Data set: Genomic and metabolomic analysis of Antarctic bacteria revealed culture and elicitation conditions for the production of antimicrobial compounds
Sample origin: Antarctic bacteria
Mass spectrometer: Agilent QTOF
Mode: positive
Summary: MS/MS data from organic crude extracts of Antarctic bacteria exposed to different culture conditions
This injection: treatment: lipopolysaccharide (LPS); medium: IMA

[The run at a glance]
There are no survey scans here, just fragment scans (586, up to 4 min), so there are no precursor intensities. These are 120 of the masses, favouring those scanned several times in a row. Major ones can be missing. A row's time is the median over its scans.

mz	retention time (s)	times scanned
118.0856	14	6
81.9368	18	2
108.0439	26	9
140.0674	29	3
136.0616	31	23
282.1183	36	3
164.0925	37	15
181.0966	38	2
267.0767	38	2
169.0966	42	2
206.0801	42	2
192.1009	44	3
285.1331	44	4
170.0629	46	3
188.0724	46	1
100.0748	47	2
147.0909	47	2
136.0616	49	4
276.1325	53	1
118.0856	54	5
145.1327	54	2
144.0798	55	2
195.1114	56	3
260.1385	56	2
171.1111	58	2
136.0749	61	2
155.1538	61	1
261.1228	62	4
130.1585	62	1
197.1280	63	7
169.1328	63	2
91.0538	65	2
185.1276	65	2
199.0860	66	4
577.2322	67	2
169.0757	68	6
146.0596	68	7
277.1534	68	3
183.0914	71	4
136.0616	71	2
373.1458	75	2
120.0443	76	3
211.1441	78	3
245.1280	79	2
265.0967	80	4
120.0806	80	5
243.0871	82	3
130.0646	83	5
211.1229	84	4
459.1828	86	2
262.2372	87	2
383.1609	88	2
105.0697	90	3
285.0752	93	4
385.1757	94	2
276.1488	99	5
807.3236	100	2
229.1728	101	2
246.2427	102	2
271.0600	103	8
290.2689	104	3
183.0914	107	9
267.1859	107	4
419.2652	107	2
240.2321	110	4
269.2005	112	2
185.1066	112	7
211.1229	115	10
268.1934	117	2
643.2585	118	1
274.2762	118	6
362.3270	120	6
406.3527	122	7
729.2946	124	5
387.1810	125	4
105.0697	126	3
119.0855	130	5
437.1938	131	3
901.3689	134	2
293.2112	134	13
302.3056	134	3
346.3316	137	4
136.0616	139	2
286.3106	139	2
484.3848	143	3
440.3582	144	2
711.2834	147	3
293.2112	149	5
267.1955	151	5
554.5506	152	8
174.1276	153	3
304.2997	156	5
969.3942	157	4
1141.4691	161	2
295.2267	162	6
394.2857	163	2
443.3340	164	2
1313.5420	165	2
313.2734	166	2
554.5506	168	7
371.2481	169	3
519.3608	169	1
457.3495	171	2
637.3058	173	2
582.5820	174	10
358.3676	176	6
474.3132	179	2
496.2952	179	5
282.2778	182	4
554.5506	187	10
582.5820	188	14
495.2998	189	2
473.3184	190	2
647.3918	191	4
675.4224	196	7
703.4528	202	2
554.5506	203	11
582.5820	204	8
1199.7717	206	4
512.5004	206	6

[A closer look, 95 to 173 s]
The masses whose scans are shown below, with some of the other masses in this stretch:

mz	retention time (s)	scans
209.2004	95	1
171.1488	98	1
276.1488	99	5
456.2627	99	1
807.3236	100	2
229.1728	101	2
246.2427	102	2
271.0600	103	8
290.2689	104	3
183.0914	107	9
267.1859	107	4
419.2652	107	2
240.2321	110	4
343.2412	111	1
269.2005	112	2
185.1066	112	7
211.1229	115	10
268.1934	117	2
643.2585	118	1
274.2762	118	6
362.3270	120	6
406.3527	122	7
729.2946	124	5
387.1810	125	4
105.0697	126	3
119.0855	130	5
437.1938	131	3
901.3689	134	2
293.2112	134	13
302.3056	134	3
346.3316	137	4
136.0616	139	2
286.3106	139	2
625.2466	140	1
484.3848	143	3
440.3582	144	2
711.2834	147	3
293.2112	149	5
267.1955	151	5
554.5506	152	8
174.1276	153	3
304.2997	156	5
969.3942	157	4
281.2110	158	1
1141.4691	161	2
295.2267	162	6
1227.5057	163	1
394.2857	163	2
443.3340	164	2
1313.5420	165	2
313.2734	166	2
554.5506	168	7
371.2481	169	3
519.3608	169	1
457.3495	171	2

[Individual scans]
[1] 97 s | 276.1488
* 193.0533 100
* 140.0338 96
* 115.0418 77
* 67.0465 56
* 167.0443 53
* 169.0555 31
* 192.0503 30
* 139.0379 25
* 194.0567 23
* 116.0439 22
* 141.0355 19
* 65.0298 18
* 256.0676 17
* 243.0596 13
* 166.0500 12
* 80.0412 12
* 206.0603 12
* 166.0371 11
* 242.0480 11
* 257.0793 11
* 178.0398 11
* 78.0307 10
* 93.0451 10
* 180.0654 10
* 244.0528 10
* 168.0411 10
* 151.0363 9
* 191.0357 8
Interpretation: Ion formula probably C18H18N3+. Another ion of the same compound would help confirm this. Some main peaks are unassigned, so the spectrum may be mixed.

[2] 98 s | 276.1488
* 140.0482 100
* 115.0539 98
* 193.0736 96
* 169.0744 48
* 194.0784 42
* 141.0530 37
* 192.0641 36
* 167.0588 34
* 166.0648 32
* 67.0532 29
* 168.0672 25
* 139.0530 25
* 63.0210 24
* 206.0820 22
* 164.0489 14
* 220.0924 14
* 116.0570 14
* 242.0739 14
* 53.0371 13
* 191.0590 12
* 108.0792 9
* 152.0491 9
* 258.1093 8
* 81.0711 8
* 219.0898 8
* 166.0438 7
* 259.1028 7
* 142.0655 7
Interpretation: Tentatively Quinoline, c1ccc2ncccc2c1 (C9H7N, [2M+NH4]+). Another ion of the same compound would help confirm this. Confidence 0.61.
Fragment ions: 53.0371 = C4H5+; 67.0532 = C5H7+; 81.0711 = C6H9+; 108.0792 = C7H10N+; 115.0539 = C9H7+; 139.0530 = C11H7+; 140.0482 = C10H6N+; 142.0655 = C10H8N+; 152.0491 = C11H6N+; 166.0648 = C12H8N+; 167.0588 = C11H7N2+; 169.0744 = C11H9N2+; 191.0590 = C13H7N2+ loss of C5H11N; 193.0736 = C13H9N2+ loss of C5H9N; 219.0898 = C15H11N2+ loss of C3H7N

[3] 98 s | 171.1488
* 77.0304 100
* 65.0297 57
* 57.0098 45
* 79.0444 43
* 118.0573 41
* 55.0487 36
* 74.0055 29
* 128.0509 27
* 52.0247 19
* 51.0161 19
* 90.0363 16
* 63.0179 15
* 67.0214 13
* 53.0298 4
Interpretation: Ion formula probably C9H19N2O+. This scan alone may not settle the call. Some main peaks are unassigned, so the spectrum may be mixed.

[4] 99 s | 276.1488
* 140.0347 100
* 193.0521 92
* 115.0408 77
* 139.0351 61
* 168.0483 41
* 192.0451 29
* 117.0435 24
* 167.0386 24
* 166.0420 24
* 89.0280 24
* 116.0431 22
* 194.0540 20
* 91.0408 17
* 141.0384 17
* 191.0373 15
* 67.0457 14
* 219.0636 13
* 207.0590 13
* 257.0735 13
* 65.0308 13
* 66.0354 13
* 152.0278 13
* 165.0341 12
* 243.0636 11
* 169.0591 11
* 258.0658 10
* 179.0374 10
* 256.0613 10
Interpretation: Ion formula probably C18H18N3+. Another ion of the same compound would help confirm this. Some main peaks are unassigned, so the spectrum may be mixed.

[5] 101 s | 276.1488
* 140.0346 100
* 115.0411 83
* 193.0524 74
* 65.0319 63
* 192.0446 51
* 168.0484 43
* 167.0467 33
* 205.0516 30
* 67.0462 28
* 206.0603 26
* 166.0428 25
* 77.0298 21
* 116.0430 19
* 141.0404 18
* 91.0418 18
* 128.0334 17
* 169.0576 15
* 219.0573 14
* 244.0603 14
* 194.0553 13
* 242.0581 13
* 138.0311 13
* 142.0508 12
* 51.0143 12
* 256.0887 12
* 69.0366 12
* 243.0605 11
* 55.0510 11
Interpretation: Ion formula probably C18H18N3+. Another ion of the same compound would help confirm this. Some main peaks are unassigned, so the spectrum may be mixed.

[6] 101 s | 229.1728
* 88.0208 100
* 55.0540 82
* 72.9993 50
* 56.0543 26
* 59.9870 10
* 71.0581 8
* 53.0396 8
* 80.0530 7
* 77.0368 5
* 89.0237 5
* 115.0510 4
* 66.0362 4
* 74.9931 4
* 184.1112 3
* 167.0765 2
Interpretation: Candidate ion formulas, none certain: C12H25N2S+, score 0.70. Top candidate: [M+H]+ of C12H24N2S. Under C12H25N2S+: peaks explained: 88.0208 C3H6NS+, 77.0368 C6H5+, 55.0540 C4H7+, 53.0396 C4H5+.

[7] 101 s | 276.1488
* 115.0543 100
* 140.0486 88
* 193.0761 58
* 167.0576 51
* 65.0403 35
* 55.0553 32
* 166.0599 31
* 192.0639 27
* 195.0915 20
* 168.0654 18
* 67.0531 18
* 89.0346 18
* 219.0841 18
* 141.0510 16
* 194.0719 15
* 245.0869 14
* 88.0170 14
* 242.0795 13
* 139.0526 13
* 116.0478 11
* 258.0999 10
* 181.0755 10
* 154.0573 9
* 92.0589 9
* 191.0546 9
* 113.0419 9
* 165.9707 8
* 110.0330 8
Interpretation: Tentatively Quinoline, c1ccc2ncccc2c1 (C9H7N, [2M+NH4]+). Another ion of the same compound would help confirm this. Confidence 0.54.
Fragment ions: 55.0553 = C4H7+; 67.0531 = C5H7+; 115.0543 = C9H7+; 116.0478 = C8H6N+; 139.0526 = C11H7+; 140.0486 = C10H6N+; 181.0755 = C12H9N2+ loss of C6H9N; 193.0761 = C13H9N2+ loss of C5H9N; 194.0719 = C12H8N3+ loss of C6H10; 195.0915 = C13H11N2+ loss of C5H7N

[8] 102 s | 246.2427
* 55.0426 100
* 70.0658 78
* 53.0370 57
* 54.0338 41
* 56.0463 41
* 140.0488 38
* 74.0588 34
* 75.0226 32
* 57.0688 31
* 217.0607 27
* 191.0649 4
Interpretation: Ion formula probably C14H32NO2+. Confidence 0.63.
Chance of each structure for C14H28O2 [M+NH4]+: Ethyl dodecanoate, CCCCCCCCCCCC(=O)OCC 0.08; 5-methylhexyl heptanoate, CCCCCCC(=O)OCCCCC(C)C 0.06; Hexyl octanoate, CCCCCCCC(=O)OCCCCCC 0.03; something else 0.83
Fragment ions: 53.0370 = C4H5+; 54.0338 = C3H4N+; 57.0688 = C4H9+; 70.0658 = C4H8N+; 74.0588 = C3H8NO+

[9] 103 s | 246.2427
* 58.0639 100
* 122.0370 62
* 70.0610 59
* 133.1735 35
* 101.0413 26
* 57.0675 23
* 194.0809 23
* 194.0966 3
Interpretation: Ion formula probably C14H32NO2+. Some main peaks are unassigned, so the spectrum may be mixed.

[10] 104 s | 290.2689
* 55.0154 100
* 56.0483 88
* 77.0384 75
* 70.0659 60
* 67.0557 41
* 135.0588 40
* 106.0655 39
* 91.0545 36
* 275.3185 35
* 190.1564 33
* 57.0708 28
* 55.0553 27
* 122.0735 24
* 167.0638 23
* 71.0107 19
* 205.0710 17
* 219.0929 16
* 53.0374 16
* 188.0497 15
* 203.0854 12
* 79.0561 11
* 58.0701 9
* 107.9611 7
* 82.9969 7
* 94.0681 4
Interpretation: Ion formula probably C16H36NO3+. This scan alone may not settle the call.

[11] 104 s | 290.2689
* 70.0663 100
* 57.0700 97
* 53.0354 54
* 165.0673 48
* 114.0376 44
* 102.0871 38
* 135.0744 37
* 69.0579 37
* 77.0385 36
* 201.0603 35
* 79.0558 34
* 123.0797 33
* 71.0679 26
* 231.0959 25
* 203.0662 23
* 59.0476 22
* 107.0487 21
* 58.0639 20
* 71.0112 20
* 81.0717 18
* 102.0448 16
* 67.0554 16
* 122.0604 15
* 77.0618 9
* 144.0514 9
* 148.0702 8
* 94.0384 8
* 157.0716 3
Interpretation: Composition C16H36NO3+; not identified further. This scan alone may not settle the call.

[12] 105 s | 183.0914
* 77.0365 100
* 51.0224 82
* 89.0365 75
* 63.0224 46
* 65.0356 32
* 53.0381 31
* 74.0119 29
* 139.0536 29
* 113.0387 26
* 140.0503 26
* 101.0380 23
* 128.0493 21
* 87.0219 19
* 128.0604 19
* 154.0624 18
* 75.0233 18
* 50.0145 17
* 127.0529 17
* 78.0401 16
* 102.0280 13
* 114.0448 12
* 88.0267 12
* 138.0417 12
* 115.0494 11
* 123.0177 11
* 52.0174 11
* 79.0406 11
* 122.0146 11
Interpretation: C12H11N2+; most likely C12H10N2 as [M+H]+. No structure assigned. Confidence 0.96.
Fragment ions: 51.0224 = C4H3+; 52.0174 = C3H2N+; 53.0381 = C4H5+; 63.0224 = C5H3+; 101.0380 = C8H5+ loss of C4H6N2; 113.0387 = C9H5+ loss of C3H6N2; 127.0529 = C10H7+ loss of C2H4N2; 128.0493 = C9H6N+ loss of C3H5N; 139.0536 = C11H7+ loss of CH4N2; 140.0503 = C10H6N+ loss of C2H5N

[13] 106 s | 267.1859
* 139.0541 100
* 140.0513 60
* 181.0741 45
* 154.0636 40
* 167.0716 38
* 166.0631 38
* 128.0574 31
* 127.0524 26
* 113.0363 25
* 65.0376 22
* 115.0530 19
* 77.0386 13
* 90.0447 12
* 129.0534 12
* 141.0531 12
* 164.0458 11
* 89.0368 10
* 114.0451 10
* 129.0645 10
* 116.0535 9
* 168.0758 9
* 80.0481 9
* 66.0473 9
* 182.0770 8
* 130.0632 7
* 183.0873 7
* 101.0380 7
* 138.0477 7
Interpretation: Probably not a sample metabolite as such: calcium adduct ion, CaC14H29NO+. Confidence 0.55.

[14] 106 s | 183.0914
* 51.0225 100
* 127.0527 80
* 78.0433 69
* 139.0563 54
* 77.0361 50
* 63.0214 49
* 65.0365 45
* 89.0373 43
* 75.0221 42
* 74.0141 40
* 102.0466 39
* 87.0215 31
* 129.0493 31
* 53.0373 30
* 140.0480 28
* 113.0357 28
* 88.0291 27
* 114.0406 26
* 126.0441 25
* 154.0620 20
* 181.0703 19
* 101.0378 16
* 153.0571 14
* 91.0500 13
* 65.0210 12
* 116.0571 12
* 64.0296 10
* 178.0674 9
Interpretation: C12H11N2+; most likely C12H10N2 as [M+H]+. No structure assigned. This scan alone may not settle the call. Confidence 0.92.
Chance of each structure for C12H10N2 [M+H]+: 5,10-dihydrophenazine, c1ccc2c(c1)Nc1ccccc1N2 0.07; 9H-carbazol-3-amine, Nc1ccc2[nH]c3ccccc3c2c1 0.05; something else 0.88
Fragment ions: 51.0225 = C4H3+; 53.0373 = C4H5+; 63.0214 = C5H3+; 89.0373 = C7H5+ loss of C5H6N2; 101.0378 = C8H5+ loss of C4H6N2; 127.0527 = C10H7+ loss of C2H4N2; 140.0480 = C10H6N+ loss of C2H5N

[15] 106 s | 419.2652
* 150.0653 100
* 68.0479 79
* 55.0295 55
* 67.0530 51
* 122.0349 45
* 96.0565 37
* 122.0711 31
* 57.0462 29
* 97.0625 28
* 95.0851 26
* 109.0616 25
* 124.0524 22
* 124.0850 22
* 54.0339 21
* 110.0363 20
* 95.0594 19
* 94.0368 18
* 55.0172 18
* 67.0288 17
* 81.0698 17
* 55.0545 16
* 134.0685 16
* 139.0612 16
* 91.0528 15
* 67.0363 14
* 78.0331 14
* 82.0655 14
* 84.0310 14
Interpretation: Small ions: 82.0655 C5H8N+, 81.0698 C6H9+, 67.0288 C3H3N2+, 55.0545 C4H7+, 55.0295 C2H3N2+, 55.0172 C3H3O+, 54.0339 C3H4N+.

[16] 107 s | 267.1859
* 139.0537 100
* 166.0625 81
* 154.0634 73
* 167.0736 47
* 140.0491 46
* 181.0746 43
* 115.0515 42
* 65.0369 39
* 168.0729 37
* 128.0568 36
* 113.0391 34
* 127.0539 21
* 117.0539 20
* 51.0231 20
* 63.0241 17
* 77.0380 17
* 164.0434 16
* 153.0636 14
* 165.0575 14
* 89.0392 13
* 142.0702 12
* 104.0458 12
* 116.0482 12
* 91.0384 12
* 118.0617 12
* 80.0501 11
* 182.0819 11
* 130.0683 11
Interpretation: Probably not a sample metabolite as such: calcium adduct ion, CaC14H29NO+. Confidence 0.55.

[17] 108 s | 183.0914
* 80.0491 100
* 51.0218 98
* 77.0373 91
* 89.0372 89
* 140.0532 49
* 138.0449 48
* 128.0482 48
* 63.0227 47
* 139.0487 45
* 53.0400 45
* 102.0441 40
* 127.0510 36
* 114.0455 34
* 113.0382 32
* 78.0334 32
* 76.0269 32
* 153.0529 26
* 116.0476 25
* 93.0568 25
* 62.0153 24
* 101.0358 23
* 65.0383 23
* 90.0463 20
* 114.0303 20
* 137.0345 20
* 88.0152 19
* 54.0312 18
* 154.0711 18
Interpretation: C12H11N2+; most likely C12H10N2 as [M+H]+. No structure assigned. This scan alone may not settle the call. Confidence 0.92.
Chance of each structure for C12H10N2 [M+H]+: 5,10-dihydrophenazine, c1ccc2c(c1)Nc1ccccc1N2 0.07; 9H-carbazol-3-amine, Nc1ccc2[nH]c3ccccc3c2c1 0.05; something else 0.88
Fragment ions: 51.0218 = C4H3+; 53.0400 = C4H5+; 63.0227 = C5H3+; 65.0383 = C5H5+; 77.0373 = C6H5+; 78.0334 = C5H4N+; 80.0491 = C5H6N+; 89.0372 = C7H5+ loss of C5H6N2; 113.0382 = C9H5+ loss of C3H6N2; 116.0476 = C8H6N+ loss of C4H5N; 128.0482 = C9H6N+ loss of C3H5N

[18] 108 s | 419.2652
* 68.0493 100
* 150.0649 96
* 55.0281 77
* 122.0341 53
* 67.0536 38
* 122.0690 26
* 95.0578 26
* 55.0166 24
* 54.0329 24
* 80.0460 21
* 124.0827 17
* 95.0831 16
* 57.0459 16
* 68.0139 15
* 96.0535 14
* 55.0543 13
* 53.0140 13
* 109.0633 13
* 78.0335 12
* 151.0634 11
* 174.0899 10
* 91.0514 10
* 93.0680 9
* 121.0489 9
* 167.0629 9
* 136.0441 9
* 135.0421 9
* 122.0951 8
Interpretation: Small ions: 68.0139 C3H2NO+, 57.0459 C2H5N2+, 55.0543 C4H7+, 55.0281 C2H3N2+, 55.0166 C3H3O+, 54.0329 C3H4N+, 53.0140 C2HN2+.

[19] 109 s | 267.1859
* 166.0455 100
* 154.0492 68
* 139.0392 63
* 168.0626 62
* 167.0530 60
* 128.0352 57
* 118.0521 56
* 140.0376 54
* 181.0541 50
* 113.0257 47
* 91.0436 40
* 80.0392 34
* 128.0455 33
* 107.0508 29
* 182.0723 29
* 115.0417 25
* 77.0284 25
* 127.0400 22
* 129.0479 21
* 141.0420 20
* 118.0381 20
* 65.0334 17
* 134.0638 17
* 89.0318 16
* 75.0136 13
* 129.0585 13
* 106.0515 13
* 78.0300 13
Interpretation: Ion formula probably C18H23N2+. This scan alone may not settle the call. Some main peaks are unassigned, so the spectrum may be mixed.

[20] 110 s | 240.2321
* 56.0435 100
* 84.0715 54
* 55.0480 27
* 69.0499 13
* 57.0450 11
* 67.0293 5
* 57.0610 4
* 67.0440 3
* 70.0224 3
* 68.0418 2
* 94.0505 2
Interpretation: Composition C15H30NO+; not identified further. This scan alone may not settle the call. Some main peaks are unassigned, so the spectrum may be mixed.

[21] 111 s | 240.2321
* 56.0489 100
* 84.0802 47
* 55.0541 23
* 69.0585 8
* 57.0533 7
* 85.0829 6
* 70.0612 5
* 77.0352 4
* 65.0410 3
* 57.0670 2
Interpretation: C15H30NO+; most likely C15H29NO as [M+H]+. No structure assigned. Confidence 0.82.
Fragment ions: 55.0541 = C4H7+; 56.0489 = C3H6N+; 84.0802 = C5H10N+

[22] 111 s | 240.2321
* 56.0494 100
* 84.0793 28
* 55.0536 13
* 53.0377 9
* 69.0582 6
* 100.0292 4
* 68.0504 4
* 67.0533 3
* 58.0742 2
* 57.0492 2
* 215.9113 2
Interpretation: C15H30NO+; most likely C15H29NO as [M+H]+. No structure assigned. Confidence 0.81.
Fragment ions: 53.0377 = C4H5+; 55.0536 = C4H7+; 56.0494 = C3H6N+; 68.0504 = C4H6N+; 84.0793 = C5H10N+

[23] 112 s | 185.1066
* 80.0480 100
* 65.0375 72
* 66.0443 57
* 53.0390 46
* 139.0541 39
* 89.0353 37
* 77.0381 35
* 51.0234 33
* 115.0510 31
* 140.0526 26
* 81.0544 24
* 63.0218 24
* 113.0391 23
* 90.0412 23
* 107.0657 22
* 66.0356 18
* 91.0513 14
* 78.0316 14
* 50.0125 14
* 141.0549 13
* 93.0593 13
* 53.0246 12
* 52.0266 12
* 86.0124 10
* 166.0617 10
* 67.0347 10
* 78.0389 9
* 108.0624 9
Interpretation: C12H13N2+; most likely C12H12N2 as [M+H]+. No structure assigned. This scan alone may not settle the call. Confidence 0.93.
Chance of each structure for C12H12N2 [M+H]+: N-Phenyl-1,4-benzenediamine, Nc1ccc(Nc2ccccc2)cc1 0.13; 2-N-phenylbenzene-1,2-diamine, Nc1ccccc1Nc1ccccc1 0.06; something else 0.81
Fragment ions: 51.0234 = C4H3+; 53.0390 = C4H5+; 63.0218 = C5H3+; 65.0375 = C5H5+; 77.0381 = C6H5+; 80.0480 = C5H6N+; 113.0391 = C9H5+ loss of C3H8N2; 139.0541 = C11H7+ loss of CH6N2

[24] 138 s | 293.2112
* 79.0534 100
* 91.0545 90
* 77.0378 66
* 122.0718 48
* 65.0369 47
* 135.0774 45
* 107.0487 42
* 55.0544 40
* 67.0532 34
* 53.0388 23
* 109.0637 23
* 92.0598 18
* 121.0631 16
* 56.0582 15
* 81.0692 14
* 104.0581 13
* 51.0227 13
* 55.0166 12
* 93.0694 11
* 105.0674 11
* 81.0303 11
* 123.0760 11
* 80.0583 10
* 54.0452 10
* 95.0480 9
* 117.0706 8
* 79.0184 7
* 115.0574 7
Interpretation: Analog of Dihydrotestosterone (CC12CCC3C(CCC4CC(=O)CCC43C)C1CCC2O); mass difference +1.9793, +O -CH2. That gives C18H28O3 ([M+H]+). The formula is firmer than the structure.
Fragment ions: 51.0227 = C4H3+; 53.0388 = C4H5+; 55.0166 = C3H3O+; 55.0544 = C4H7+; 65.0369 = C5H5+; 67.0532 = C5H7+; 77.0378 = C6H5+; 79.0184 = C5H3O+; 79.0534 = C6H7+; 81.0692 = C6H9+; 91.0545 = C7H7+; 93.0694 = C7H9+; 95.0480 = C6H7O+; 107.0487 = C7H7O+; 109.0637 = C7H9O+; 117.0706 = C9H9+; 121.0631 = C8H9O+

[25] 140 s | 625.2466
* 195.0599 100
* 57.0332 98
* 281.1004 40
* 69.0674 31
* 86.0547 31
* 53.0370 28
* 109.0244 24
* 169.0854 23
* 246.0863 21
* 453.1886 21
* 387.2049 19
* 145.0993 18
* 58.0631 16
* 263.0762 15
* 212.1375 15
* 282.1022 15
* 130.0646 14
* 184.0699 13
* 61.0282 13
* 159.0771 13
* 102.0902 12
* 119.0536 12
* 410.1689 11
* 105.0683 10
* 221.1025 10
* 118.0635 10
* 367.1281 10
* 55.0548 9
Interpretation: Small ions: 61.0282 C2H5O2+, 57.0332 C3H5O+, 55.0548 C4H7+.

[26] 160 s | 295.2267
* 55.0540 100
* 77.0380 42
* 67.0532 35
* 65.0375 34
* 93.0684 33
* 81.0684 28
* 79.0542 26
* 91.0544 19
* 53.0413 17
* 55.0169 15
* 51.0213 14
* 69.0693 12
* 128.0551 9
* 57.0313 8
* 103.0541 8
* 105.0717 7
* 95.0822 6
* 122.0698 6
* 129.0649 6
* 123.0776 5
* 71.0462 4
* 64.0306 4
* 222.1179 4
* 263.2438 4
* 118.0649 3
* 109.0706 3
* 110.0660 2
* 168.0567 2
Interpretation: C18H31O3+; most likely C18H30O3 as [M+H]+. No structure assigned. Confidence 0.85.
Fragment ions: 51.0213 = C4H3+; 55.0169 = C3H3O+; 55.0540 = C4H7+; 65.0375 = C5H5+; 67.0532 = C5H7+; 69.0693 = C5H9+; 77.0380 = C6H5+; 79.0542 = C6H7+; 81.0684 = C6H9+; 91.0544 = C7H7+; 93.0684 = C7H9+; 103.0541 = C8H7+

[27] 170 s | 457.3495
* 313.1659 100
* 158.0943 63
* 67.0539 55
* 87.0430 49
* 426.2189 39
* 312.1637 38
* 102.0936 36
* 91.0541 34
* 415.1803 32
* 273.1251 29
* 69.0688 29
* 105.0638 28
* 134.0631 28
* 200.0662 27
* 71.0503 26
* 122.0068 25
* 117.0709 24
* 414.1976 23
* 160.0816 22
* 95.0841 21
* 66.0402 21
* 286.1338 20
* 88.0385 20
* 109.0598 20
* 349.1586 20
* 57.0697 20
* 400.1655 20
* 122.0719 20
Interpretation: Small ions: 91.0541 C7H7+, 88.0385 C3H6NO2+, 87.0430 C4H7O2+, 71.0503 C4H7O+, 69.0688 C5H9+, 57.0697 C4H9+.

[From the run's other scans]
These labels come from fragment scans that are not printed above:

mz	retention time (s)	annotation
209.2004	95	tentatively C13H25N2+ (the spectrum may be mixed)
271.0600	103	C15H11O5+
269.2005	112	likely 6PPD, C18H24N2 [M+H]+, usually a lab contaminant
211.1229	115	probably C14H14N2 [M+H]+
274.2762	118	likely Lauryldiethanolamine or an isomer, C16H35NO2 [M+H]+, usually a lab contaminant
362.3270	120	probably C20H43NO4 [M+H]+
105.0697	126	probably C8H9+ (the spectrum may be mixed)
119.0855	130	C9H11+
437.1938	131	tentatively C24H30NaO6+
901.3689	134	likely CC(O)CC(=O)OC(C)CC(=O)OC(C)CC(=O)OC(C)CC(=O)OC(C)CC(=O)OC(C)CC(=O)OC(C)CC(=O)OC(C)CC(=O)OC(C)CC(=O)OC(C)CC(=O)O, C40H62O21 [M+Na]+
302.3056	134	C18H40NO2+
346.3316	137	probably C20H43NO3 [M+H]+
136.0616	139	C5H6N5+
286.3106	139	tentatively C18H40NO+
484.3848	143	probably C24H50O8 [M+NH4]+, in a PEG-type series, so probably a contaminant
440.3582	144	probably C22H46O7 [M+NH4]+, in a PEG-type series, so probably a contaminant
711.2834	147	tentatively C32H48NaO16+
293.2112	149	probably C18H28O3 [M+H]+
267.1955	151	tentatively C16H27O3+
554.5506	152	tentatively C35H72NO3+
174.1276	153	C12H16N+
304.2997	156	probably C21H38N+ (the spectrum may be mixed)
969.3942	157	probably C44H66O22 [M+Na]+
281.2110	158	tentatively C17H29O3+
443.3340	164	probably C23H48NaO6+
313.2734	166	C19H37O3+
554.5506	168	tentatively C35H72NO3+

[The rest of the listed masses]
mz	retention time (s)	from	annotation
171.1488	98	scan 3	tentatively C9H19N2O+ (the spectrum may be mixed)
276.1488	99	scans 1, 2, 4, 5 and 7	tentatively Quinoline, C9H7N [2M+NH4]+
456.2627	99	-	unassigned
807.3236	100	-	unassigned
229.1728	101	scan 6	unassigned
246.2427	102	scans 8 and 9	tentatively C14H32NO2+
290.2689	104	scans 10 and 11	tentatively C16H36NO3+
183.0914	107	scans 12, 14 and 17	probably C12H10N2 [M+H]+
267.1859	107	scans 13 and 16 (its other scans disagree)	probably a calcium adduct ion
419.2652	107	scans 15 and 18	unassigned
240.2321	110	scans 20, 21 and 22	probably C15H29NO [M+H]+
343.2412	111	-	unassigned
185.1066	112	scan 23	probably C12H12N2 [M+H]+
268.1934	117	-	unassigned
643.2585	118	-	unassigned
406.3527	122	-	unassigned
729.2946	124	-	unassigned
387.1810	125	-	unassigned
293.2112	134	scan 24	probably C18H28O3 [M+H]+
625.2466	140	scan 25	unassigned
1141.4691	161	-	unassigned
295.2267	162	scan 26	probably C18H30O3 [M+H]+
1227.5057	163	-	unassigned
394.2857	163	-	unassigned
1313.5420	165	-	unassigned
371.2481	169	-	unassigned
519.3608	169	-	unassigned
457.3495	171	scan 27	unassigned